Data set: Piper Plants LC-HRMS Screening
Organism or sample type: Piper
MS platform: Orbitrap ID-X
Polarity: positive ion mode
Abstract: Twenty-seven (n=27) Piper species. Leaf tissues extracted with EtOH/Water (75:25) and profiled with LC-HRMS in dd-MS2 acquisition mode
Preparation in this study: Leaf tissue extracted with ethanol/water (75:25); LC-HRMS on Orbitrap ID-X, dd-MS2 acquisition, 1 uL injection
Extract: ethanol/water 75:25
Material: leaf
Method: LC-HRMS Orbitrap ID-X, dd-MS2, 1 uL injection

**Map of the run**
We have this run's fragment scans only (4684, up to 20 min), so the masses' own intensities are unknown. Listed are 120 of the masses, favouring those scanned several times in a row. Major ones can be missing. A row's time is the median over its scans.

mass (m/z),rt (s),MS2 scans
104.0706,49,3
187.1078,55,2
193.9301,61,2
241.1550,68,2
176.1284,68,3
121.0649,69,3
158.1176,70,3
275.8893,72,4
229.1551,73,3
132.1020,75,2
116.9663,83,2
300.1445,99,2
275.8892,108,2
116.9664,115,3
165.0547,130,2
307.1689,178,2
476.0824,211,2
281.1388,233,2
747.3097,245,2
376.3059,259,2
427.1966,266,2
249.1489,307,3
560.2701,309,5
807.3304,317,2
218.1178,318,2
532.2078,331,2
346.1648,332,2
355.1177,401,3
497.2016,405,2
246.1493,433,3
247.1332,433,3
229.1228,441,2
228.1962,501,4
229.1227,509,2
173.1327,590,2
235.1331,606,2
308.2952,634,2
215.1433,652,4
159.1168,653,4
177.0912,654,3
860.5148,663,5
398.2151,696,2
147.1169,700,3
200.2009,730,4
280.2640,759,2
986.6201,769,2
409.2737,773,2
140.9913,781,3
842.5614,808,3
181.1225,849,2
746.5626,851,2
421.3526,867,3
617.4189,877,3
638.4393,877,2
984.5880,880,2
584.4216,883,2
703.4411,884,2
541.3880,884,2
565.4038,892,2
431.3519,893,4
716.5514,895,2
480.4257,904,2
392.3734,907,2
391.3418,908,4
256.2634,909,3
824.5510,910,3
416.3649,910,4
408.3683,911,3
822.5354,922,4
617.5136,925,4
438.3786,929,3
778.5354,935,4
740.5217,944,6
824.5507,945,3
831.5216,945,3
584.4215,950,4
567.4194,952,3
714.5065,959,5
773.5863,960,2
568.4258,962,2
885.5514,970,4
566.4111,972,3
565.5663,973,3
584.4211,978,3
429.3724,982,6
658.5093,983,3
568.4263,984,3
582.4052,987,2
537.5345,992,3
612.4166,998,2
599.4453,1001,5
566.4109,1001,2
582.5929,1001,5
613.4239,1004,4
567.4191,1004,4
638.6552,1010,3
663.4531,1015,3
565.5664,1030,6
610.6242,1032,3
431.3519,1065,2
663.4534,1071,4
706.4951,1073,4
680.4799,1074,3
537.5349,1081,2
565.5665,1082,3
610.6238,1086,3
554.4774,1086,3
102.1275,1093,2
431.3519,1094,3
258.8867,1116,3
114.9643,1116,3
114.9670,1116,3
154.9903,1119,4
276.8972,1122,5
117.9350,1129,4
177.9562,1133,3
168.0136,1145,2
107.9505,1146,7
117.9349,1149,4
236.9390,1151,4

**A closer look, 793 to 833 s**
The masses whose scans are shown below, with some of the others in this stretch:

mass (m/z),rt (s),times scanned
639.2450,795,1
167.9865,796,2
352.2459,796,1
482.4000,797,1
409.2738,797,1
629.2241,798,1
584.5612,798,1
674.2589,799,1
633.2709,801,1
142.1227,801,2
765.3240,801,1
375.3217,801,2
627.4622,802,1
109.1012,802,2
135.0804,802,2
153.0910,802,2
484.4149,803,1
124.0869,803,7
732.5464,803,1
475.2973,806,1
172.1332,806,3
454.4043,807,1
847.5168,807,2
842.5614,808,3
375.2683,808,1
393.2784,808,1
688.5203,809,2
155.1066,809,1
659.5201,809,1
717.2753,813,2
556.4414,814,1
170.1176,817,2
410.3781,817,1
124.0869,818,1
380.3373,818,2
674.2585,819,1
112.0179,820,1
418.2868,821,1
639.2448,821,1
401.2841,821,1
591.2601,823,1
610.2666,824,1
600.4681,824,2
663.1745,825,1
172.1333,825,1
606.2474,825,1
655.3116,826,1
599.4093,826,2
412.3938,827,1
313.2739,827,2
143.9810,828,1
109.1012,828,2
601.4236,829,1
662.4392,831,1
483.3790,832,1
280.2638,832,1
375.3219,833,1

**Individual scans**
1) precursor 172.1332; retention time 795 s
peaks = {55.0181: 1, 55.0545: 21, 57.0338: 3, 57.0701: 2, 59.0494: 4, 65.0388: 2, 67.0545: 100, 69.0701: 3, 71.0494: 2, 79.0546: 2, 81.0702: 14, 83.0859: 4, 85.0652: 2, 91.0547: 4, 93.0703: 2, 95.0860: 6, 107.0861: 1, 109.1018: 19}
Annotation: Composition C9H18NO2+; not identified further.
Peak formulas, by exact mass:
m/z 109.1018 C8H13+ (CH5NO2 lost)
m/z 95.0860 C7H11+ (C2H7NO2 lost)
m/z 81.0702 C6H9+ (C3H9NO2 lost)
m/z 67.0545 C5H7+ (C4H11NO2 lost)
m/z 59.0494 C3H7O+ (C6H11NO lost)
m/z 55.0545 C4H7+ (C5H11NO2 lost)

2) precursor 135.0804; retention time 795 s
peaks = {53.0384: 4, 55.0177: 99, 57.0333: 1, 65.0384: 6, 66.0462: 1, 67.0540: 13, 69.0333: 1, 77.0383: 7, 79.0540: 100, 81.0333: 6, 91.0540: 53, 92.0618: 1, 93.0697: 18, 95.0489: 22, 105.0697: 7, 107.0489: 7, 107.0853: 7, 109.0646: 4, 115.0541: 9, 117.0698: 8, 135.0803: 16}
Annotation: Composition C9H11O+; not identified further.
Peak formulas, by exact mass:
m/z 135.0803 C9H11O+ precursor
m/z 117.0698 C9H9+ (H2O lost)
m/z 107.0853 C8H11+ (CO lost)
m/z 107.0489 C7H7O+ (C2H4 lost)
m/z 105.0697 C8H9+ (CH2O lost)
m/z 95.0489 C6H7O+ (C3H4 lost)
m/z 93.0697 C7H9+ (C2H2O lost)
m/z 91.0540 C7H7+ (C2H4O lost)
m/z 81.0333 C5H5O+ (C4H6 lost)
m/z 79.0540 C6H7+ (C3H4O lost)
m/z 77.0383 C6H5+ (C3H6O lost)
m/z 67.0540 C5H7+ (C4H4O lost)
m/z 65.0384 C5H5+ (C4H6O lost)
m/z 55.0177 C3H3O+ (C6H8 lost)
m/z 53.0384 C4H5+ (C5H6O lost)

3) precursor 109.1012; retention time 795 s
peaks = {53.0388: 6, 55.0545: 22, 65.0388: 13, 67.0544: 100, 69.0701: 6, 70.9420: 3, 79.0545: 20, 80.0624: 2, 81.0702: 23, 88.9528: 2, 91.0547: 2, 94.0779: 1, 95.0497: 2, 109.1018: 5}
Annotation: Composition C8H13+; not identified further.
Peak formulas, by exact mass:
m/z 109.1018 C8H13+ precursor
m/z 81.0702 C6H9+ (C2H4 lost)
m/z 79.0545 C6H7+ (C2H6 lost)
m/z 69.0701 C5H9+ (C3H4 lost)
m/z 67.0544 C5H7+ (C3H6 lost)
m/z 65.0388 C5H5+ (C3H8 lost)
m/z 55.0545 C4H7+ (C4H6 lost)
m/z 53.0388 C4H5+ (C4H8 lost)

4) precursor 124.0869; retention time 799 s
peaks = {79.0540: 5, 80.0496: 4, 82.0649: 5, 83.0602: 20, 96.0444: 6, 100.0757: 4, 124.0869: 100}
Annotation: Composition C6H10N3+; not identified further.
Peak formulas, by exact mass:
m/z 124.0869 C6H10N3+ precursor
m/z 83.0602 C4H7N2+ (C2H3N lost)
m/z 82.0649 C5H8N+ (CH2N2 lost)
m/z 80.0496 C5H6N+ (CH4N2 lost)

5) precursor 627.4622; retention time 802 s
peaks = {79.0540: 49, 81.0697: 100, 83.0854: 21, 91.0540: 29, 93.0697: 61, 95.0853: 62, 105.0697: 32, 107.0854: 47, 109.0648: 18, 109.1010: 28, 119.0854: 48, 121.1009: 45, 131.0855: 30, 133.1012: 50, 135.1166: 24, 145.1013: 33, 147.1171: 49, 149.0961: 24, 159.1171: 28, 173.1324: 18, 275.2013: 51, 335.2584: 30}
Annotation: Best ion formula, uncertain: C39H63O6+.
Peak formulas, by exact mass:
m/z 335.2584 C21H35O3+
m/z 173.1324 C13H17+
m/z 159.1171 C12H15+
m/z 149.0961 C10H13O+
m/z 147.1171 C11H15+
m/z 145.1013 C11H13+
m/z 135.1166 C10H15+
m/z 133.1012 C10H13+
m/z 131.0855 C10H11+
m/z 121.1009 C9H13+
m/z 119.0854 C9H11+
m/z 109.1010 C8H13+
m/z 109.0648 C7H9O+
m/z 107.0854 C8H11+
m/z 105.0697 C8H9+
m/z 95.0853 C7H11+
m/z 93.0697 C7H9+
m/z 91.0540 C7H7+
m/z 83.0854 C6H11+
m/z 81.0697 C6H9+
m/z 79.0540 C6H7+

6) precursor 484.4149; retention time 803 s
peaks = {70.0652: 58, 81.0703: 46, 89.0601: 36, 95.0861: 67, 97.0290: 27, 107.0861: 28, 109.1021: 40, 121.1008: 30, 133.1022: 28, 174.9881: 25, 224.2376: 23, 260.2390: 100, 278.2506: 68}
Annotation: Fragments with one fitting formula: 121.1008 C9H13+, 89.0601 C4H9O2+, 81.0703 C6H9+, 70.0652 C4H8N+. Often a marker: 89.0601 (polyethylene glycol unit), 70.0652 (proline immonium); isomers are possible.

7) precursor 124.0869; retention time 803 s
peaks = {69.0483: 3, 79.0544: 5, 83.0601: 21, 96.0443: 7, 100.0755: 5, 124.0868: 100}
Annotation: Composition C6H10N3+; not identified further.
Peak formulas, by exact mass:
m/z 124.0868 C6H10N3+ precursor
m/z 83.0601 C4H7N2+ (C2H3N lost)

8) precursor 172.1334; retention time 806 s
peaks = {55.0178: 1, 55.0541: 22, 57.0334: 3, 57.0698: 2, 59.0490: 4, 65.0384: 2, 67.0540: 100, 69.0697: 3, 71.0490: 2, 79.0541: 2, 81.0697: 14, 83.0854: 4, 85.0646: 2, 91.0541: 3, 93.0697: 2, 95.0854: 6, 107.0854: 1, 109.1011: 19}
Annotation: Composition C9H18NO2+; not identified further.
Peak formulas, by exact mass:
m/z 109.1011 C8H13+ (CH5NO2 lost)
m/z 95.0854 C7H11+ (C2H7NO2 lost)
m/z 81.0697 C6H9+ (C3H9NO2 lost)
m/z 67.0540 C5H7+ (C4H11NO2 lost)
m/z 59.0490 C3H7O+ (C6H11NO lost)
m/z 55.0541 C4H7+ (C5H11NO2 lost)

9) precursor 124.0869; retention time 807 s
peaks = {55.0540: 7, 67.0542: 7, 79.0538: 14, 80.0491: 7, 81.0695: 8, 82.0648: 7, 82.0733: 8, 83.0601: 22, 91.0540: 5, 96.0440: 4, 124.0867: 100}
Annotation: Composition C6H10N3+; not identified further.
Peak formulas, by exact mass:
m/z 124.0867 C6H10N3+ precursor
m/z 83.0601 C4H7N2+ (C2H3N lost)
m/z 82.0648 C5H8N+ (CH2N2 lost)
m/z 80.0491 C5H6N+ (CH4N2 lost)
m/z 67.0542 C5H7+ (CH3N3 lost)
m/z 55.0540 C4H7+ (C2H3N3 lost)

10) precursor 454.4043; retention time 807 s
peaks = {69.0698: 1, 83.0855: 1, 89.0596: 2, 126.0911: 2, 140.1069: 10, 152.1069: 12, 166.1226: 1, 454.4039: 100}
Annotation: C31H52NO+ fits the precursor's mass; [M+H]+ of C31H51NO. Structure not assigned.
Peak formulas, by exact mass:
m/z 454.4039 C31H52NO+ precursor
m/z 166.1226 C10H16NO+
m/z 152.1069 C9H14NO+
m/z 140.1069 C8H14NO+
m/z 126.0911 C7H12NO+
m/z 83.0855 C6H11+
m/z 69.0698 C5H9+

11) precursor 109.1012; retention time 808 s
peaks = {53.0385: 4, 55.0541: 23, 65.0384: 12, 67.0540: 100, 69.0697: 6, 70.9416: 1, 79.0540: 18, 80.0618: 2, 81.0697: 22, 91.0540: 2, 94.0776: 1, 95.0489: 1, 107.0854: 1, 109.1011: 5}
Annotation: Composition C8H13+; not identified further.
Peak formulas, by exact mass:
m/z 109.1011 C8H13+ precursor
m/z 81.0697 C6H9+ (C2H4 lost)
m/z 79.0540 C6H7+ (C2H6 lost)
m/z 69.0697 C5H9+ (C3H4 lost)
m/z 67.0540 C5H7+ (C3H6 lost)
m/z 65.0384 C5H5+ (C3H8 lost)
m/z 55.0541 C4H7+ (C4H6 lost)
m/z 53.0385 C4H5+ (C4H8 lost)

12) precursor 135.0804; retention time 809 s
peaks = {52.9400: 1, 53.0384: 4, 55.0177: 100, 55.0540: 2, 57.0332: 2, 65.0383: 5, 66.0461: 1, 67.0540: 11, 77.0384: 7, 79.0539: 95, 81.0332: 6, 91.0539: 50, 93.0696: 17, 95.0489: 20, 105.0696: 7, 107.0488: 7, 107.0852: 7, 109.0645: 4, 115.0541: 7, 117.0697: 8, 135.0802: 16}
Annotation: Composition C9H11O+; not identified further.
Peak formulas, by exact mass:
m/z 135.0802 C9H11O+ precursor
m/z 117.0697 C9H9+ (H2O lost)
m/z 107.0852 C8H11+ (CO lost)
m/z 107.0488 C7H7O+ (C2H4 lost)
m/z 105.0696 C8H9+ (CH2O lost)
m/z 95.0489 C6H7O+ (C3H4 lost)
m/z 93.0696 C7H9+ (C2H2O lost)
m/z 91.0539 C7H7+ (C2H4O lost)
m/z 81.0332 C5H5O+ (C4H6 lost)
m/z 79.0539 C6H7+ (C3H4O lost)
m/z 77.0384 C6H5+ (C3H6O lost)
m/z 67.0540 C5H7+ (C4H4O lost)
m/z 65.0383 C5H5+ (C4H6O lost)
m/z 55.0177 C3H3O+ (C6H8 lost)
m/z 53.0384 C4H5+ (C5H6O lost)

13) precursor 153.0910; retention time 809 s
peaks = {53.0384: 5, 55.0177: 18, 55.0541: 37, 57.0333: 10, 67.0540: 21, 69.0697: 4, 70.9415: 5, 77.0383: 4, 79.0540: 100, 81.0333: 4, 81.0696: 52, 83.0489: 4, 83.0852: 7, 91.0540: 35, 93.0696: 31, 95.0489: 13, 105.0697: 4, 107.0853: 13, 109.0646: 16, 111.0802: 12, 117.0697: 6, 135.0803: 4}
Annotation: Likely formula C9H12O2 ([M+H]+, ion C9H13O2+).
Peak formulas, by exact mass:
m/z 135.0803 C9H11O+ (H2O lost)
m/z 117.0697 C9H9+ (2 H2O lost)
m/z 111.0802 C7H11O+ (C2H2O lost)
m/z 109.0646 C7H9O+ (C2H4O lost)
m/z 107.0853 C8H11+ (CH2O2 lost)
m/z 105.0697 C8H9+ (CH4O2 lost)
m/z 95.0489 C6H7O+ (C3H6O lost)
m/z 93.0696 C7H9+ (C2H4O2 lost)
m/z 91.0540 C7H7+ (C2H6O2 lost)
m/z 83.0852 C6H11+ (C3H2O2 lost)
m/z 81.0696 C6H9+ (C3H4O2 lost)
m/z 81.0333 C5H5O+ (C4H8O lost)
m/z 79.0540 C6H7+ (C3H6O2 lost)
m/z 77.0383 C6H5+ (C3H8O2 lost)
m/z 67.0540 C5H7+ (C4H6O2 lost)
m/z 57.0333 C3H5O+ (C6H8O lost)
m/z 55.0541 C4H7+ (C5H6O2 lost)
m/z 55.0177 C3H3O+ (C6H10O lost)
m/z 53.0384 C4H5+ (C5H8O2 lost)

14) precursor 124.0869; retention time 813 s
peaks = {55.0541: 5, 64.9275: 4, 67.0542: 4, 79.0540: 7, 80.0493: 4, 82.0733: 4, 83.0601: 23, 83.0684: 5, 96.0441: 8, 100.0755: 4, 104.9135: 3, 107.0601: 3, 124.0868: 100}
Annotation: Composition C6H10N3+; not identified further.
Peak formulas, by exact mass:
m/z 124.0868 C6H10N3+ precursor
m/z 107.0601 C6H7N2+ (NH3 lost)
m/z 83.0601 C4H7N2+ (C2H3N lost)
m/z 80.0493 C5H6N+ (CH4N2 lost)
m/z 67.0542 C5H7+ (CH3N3 lost)
m/z 55.0541 C4H7+ (C2H3N3 lost)

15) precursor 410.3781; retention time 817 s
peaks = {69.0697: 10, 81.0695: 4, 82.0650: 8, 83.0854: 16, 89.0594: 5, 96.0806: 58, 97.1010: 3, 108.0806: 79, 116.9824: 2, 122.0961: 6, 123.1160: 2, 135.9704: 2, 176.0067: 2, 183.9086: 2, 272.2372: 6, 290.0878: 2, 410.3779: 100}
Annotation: Likely formula C29H47N ([M+H]+, ion C29H48N+). Class: Steroids and steroid derivatives.
Peak formulas, by exact mass:
m/z 410.3779 C29H48N+ precursor
m/z 272.2372 C19H30N+ (C10H18 lost)
m/z 122.0961 C8H12N+
m/z 108.0806 C7H10N+
m/z 97.1010 C7H13+
m/z 96.0806 C6H10N+
m/z 83.0854 C6H11+
m/z 82.0650 C5H8N+
m/z 81.0695 C6H9+
m/z 69.0697 C5H9+
Possible structures for C29H47N [M+H]+ (probability):
CCC(C=CC(C)C1CCC2C3CCC4=CC(=N)CCC4(C)C3CCC12C)C(C)C (in silico): 0.18
none of these: 0.82

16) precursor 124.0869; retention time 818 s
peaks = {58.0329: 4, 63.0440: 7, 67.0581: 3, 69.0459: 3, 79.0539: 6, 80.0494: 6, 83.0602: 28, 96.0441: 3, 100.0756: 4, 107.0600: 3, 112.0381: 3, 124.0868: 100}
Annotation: Composition C6H10N3+; not identified further.
Peak formulas, by exact mass:
m/z 124.0868 C6H10N3+ precursor
m/z 107.0600 C6H7N2+ (NH3 lost)
m/z 83.0602 C4H7N2+ (C2H3N lost)
m/z 80.0494 C5H6N+ (CH4N2 lost)

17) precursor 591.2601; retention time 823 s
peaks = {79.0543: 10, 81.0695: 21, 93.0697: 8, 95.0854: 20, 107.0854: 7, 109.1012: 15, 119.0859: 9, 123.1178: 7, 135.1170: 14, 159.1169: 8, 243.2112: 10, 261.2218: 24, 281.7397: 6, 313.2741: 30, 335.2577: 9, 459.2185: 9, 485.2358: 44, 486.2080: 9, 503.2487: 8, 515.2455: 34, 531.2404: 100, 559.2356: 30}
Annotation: Fragments with one fitting formula: 159.1169 C12H15+, 135.1170 C10H15+, 119.0859 C9H11+, 109.1012 C8H13+, 107.0854 C8H11+, 95.0854 C7H11+, 93.0697 C7H9+, 81.0695 C6H9+, 79.0543 C6H7+.

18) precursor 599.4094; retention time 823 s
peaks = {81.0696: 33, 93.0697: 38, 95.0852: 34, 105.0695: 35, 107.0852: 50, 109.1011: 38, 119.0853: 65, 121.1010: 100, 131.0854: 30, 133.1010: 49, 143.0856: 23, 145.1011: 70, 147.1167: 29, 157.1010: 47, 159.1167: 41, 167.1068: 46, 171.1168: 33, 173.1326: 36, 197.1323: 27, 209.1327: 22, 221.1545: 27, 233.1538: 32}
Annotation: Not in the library, but it fragments like Antheraxanthin (CC(C=CC=C(C)C=CC1=C(C)CC(O)CC1(C)C)=CC=CC=C(C)C=CC=C(C)C=CC12OC1(C)CC(O)CC2(C)C) offset by +13.9793 = +O -H2. That gives C40H54O4 ([M+H]+). Probably CH2 oxidized to a carbonyl; the site is not known. The scaffold is a hypothesis.
Peak formulas, by exact mass:
m/z 209.1327 C16H17+
m/z 197.1323 C15H17+
m/z 173.1326 C13H17+
m/z 171.1168 C13H15+
m/z 159.1167 C12H15+
m/z 157.1010 C12H13+
m/z 147.1167 C11H15+
m/z 145.1011 C11H13+
m/z 143.0856 C11H11+
m/z 133.1010 C10H13+
m/z 131.0854 C10H11+
m/z 121.1010 C9H13+
m/z 119.0853 C9H11+
m/z 109.1011 C8H13+
m/z 107.0852 C8H11+
m/z 105.0695 C8H9+
m/z 95.0852 C7H11+
m/z 93.0697 C7H9+

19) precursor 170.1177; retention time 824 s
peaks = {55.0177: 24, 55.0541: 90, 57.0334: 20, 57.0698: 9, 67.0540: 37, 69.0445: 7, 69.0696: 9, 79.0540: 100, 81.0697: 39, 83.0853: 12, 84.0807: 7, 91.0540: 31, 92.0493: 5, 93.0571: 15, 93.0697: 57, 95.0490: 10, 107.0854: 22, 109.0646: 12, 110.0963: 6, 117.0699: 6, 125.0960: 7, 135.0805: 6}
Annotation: Composition C9H16NO2+; not identified further.
Peak formulas, by exact mass:
m/z 135.0805 C9H11O+ (H2O + NH3 lost)
m/z 125.0960 C8H13O+ (CH3NO lost)
m/z 117.0699 C9H9+ (2 H2O + NH3 lost)
m/z 110.0963 C7H12N+ (C2H4O2 lost)
m/z 109.0646 C7H9O+ (C2H7NO lost)
m/z 107.0854 C8H11+ (CH5NO2 lost)
m/z 95.0490 C6H7O+ (C3H9NO lost)
m/z 93.0697 C7H9+ (C2H7NO2 lost)
m/z 93.0571 C6H7N+•
m/z 92.0493 C6H6N+
m/z 91.0540 C7H7+
m/z 84.0807 C5H10N+ (C4H6O2 lost)
m/z 83.0853 C6H11+ (C3H5NO2 lost)
m/z 81.0697 C6H9+ (C3H7NO2 lost)
m/z 79.0540 C6H7+ (C3H9NO2 lost)
m/z 69.0696 C5H9+ (C4H7NO2 lost)
m/z 67.0540 C5H7+ (C4H9NO2 lost)
m/z 57.0698 C4H9+ (C5H7NO2 lost)
m/z 57.0334 C3H5O+ (C6H11NO lost)
m/z 55.0541 C4H7+ (C5H9NO2 lost)
m/z 55.0177 C3H3O+ (C6H13NO lost)

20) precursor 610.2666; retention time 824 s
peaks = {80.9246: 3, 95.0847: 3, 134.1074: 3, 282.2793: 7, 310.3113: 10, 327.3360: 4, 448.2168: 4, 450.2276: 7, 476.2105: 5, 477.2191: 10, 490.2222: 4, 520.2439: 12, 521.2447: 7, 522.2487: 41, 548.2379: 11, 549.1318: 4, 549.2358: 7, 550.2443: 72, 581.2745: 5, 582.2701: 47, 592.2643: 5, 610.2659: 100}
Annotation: Precursor loses CO to 582.2701, C2H4O2 to 550.2443.

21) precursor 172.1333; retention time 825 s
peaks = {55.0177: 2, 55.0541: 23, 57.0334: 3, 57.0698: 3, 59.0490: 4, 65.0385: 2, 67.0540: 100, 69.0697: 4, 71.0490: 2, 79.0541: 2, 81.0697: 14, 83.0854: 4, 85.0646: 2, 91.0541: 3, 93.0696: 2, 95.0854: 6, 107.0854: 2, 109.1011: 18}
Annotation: Composition C9H18NO2+; not identified further.
Peak formulas, by exact mass:
m/z 109.1011 C8H13+ (CH5NO2 lost)
m/z 95.0854 C7H11+ (C2H7NO2 lost)
m/z 81.0697 C6H9+ (C3H9NO2 lost)
m/z 67.0540 C5H7+ (C4H11NO2 lost)
m/z 59.0490 C3H7O+ (C6H11NO lost)
m/z 55.0541 C4H7+ (C5H11NO2 lost)

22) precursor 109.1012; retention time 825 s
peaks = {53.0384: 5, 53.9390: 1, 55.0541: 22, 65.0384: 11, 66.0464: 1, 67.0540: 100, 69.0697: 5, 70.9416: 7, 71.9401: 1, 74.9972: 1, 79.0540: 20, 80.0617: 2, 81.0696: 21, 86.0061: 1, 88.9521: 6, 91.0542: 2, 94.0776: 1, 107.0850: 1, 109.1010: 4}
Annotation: Composition C8H13+; not identified further.
Peak formulas, by exact mass:
m/z 109.1010 C8H13+ precursor
m/z 81.0696 C6H9+ (C2H4 lost)
m/z 79.0540 C6H7+ (C2H6 lost)
m/z 69.0697 C5H9+ (C3H4 lost)
m/z 67.0540 C5H7+ (C3H6 lost)
m/z 65.0384 C5H5+ (C3H8 lost)
m/z 55.0541 C4H7+ (C4H6 lost)
m/z 53.0384 C4H5+ (C4H8 lost)

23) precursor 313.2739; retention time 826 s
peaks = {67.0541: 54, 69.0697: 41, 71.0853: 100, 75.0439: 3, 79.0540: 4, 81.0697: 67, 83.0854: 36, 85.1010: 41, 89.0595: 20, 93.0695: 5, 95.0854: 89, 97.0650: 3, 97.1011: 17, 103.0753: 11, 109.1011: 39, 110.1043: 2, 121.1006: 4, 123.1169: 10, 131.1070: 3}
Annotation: Composition C19H37O3+; not identified further. Class: Glycerolipids.
Peak formulas, by exact mass:
m/z 123.1169 C9H15+ (C10H22O3 lost)
m/z 121.1006 C9H13+
m/z 109.1011 C8H13+
m/z 103.0753 C5H11O2+
m/z 97.1011 C7H13+
m/z 95.0854 C7H11+
m/z 93.0695 C7H9+
m/z 85.1010 C6H13+
m/z 83.0854 C6H11+
m/z 81.0697 C6H9+
m/z 79.0540 C6H7+
m/z 71.0853 C5H11+
m/z 69.0697 C5H9+
m/z 67.0541 C5H7+

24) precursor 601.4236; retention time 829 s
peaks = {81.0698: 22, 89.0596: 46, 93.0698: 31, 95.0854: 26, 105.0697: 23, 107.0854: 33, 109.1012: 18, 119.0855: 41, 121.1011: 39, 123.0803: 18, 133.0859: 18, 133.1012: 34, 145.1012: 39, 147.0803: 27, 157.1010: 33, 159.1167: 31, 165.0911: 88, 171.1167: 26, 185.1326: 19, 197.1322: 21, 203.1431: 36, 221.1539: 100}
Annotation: Composition C40H57O4+; not identified further. Class: Prenol lipids.
Peak formulas, by exact mass:
m/z 221.1539 C14H21O2+
m/z 203.1431 C14H19O+
m/z 197.1322 C15H17+
m/z 185.1326 C14H17+
m/z 171.1167 C13H15+
m/z 165.0911 C10H13O2+
m/z 159.1167 C12H15+
m/z 157.1010 C12H13+
m/z 147.0803 C10H11O+
m/z 145.1012 C11H13+
m/z 133.1012 C10H13+
m/z 123.0803 C8H11O+
m/z 121.1011 C9H13+
m/z 119.0855 C9H11+
m/z 109.1012 C8H13+
m/z 107.0854 C8H11+
m/z 105.0697 C8H9+
m/z 95.0854 C7H11+
m/z 93.0698 C7H9+
m/z 81.0698 C6H9+

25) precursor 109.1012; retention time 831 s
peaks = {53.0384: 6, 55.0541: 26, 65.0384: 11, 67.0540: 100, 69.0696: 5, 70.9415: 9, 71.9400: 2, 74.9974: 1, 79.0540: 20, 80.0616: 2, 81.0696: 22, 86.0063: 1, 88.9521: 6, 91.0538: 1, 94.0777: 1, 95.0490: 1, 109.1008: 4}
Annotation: Composition C8H13+; not identified further. Possibly formed in the source.
Peak formulas, by exact mass:
m/z 109.1008 C8H13+ precursor
m/z 81.0696 C6H9+ (C2H4 lost)
m/z 79.0540 C6H7+ (C2H6 lost)
m/z 69.0696 C5H9+ (C3H4 lost)
m/z 67.0540 C5H7+ (C3H6 lost)
m/z 65.0384 C5H5+ (C3H8 lost)
m/z 55.0541 C4H7+ (C4H6 lost)
m/z 53.0384 C4H5+ (C4H8 lost)

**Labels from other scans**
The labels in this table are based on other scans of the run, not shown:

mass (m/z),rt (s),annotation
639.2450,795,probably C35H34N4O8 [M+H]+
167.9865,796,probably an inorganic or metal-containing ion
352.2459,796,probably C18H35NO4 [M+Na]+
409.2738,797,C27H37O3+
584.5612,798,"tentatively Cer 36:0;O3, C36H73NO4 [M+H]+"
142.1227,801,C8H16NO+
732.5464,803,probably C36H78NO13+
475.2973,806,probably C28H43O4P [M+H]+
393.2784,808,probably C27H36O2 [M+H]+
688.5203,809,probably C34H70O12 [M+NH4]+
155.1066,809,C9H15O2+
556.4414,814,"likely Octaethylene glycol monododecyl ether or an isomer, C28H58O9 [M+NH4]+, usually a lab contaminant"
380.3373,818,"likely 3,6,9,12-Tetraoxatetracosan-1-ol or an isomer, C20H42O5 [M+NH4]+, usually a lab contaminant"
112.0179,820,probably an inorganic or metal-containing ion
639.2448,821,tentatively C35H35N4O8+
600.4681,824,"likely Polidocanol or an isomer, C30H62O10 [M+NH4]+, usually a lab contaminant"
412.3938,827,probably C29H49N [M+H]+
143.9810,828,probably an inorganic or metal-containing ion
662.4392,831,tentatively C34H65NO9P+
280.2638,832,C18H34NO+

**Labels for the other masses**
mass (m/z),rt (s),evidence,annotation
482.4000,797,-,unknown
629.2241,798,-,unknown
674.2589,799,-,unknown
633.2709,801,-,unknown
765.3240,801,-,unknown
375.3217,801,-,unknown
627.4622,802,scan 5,tentatively C39H63O6+
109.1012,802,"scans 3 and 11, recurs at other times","C8H13+ (perhaps background, or a peak's tail)"
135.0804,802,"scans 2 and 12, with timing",probably [M+H-H2O]+ of the molecule that gives 153.0910 (C9H12O2)
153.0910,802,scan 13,probably C9H12O2 [M+H]+
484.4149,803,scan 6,unknown
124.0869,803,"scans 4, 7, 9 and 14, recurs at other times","C6H10N3+ (perhaps background, or a peak's tail)"
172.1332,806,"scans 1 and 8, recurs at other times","C9H18NO2+ (perhaps background, or a peak's tail)"
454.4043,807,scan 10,probably C31H51NO [M+H]+
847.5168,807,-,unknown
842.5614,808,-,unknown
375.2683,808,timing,probably [M+H-H2O]+ of the molecule that gives 393.2784 (C27H36O2)
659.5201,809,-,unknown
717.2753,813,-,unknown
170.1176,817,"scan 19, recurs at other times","C9H16NO2+ (perhaps background, or a peak's tail)"
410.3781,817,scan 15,probably C29H47N [M+H]+
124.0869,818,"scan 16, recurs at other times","C6H10N3+ (perhaps background, or a peak's tail)"
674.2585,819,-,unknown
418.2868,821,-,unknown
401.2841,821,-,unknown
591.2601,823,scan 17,unknown
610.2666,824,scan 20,unknown
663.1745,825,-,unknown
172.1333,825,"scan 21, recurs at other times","C9H18NO2+ (perhaps background, or a peak's tail)"
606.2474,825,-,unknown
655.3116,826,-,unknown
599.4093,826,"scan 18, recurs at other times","probably C40H54O4 [M+H]+ (perhaps background, or a peak's tail)"
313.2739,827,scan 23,C19H37O3+
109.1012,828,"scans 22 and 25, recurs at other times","C8H13+ (perhaps background, or a peak's tail)"
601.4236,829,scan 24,C40H57O4+
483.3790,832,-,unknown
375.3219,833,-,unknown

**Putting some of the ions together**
- At 802 s, 2 masses probably come from one molecule, C9H12O2: 153.0910 [M+H]+ and 135.0804 [M+H-H2O]+.
- At 808 s, 2 masses probably come from one molecule, C27H36O2: 393.2784 [M+H]+ and 375.2683 [M+H-H2O]+.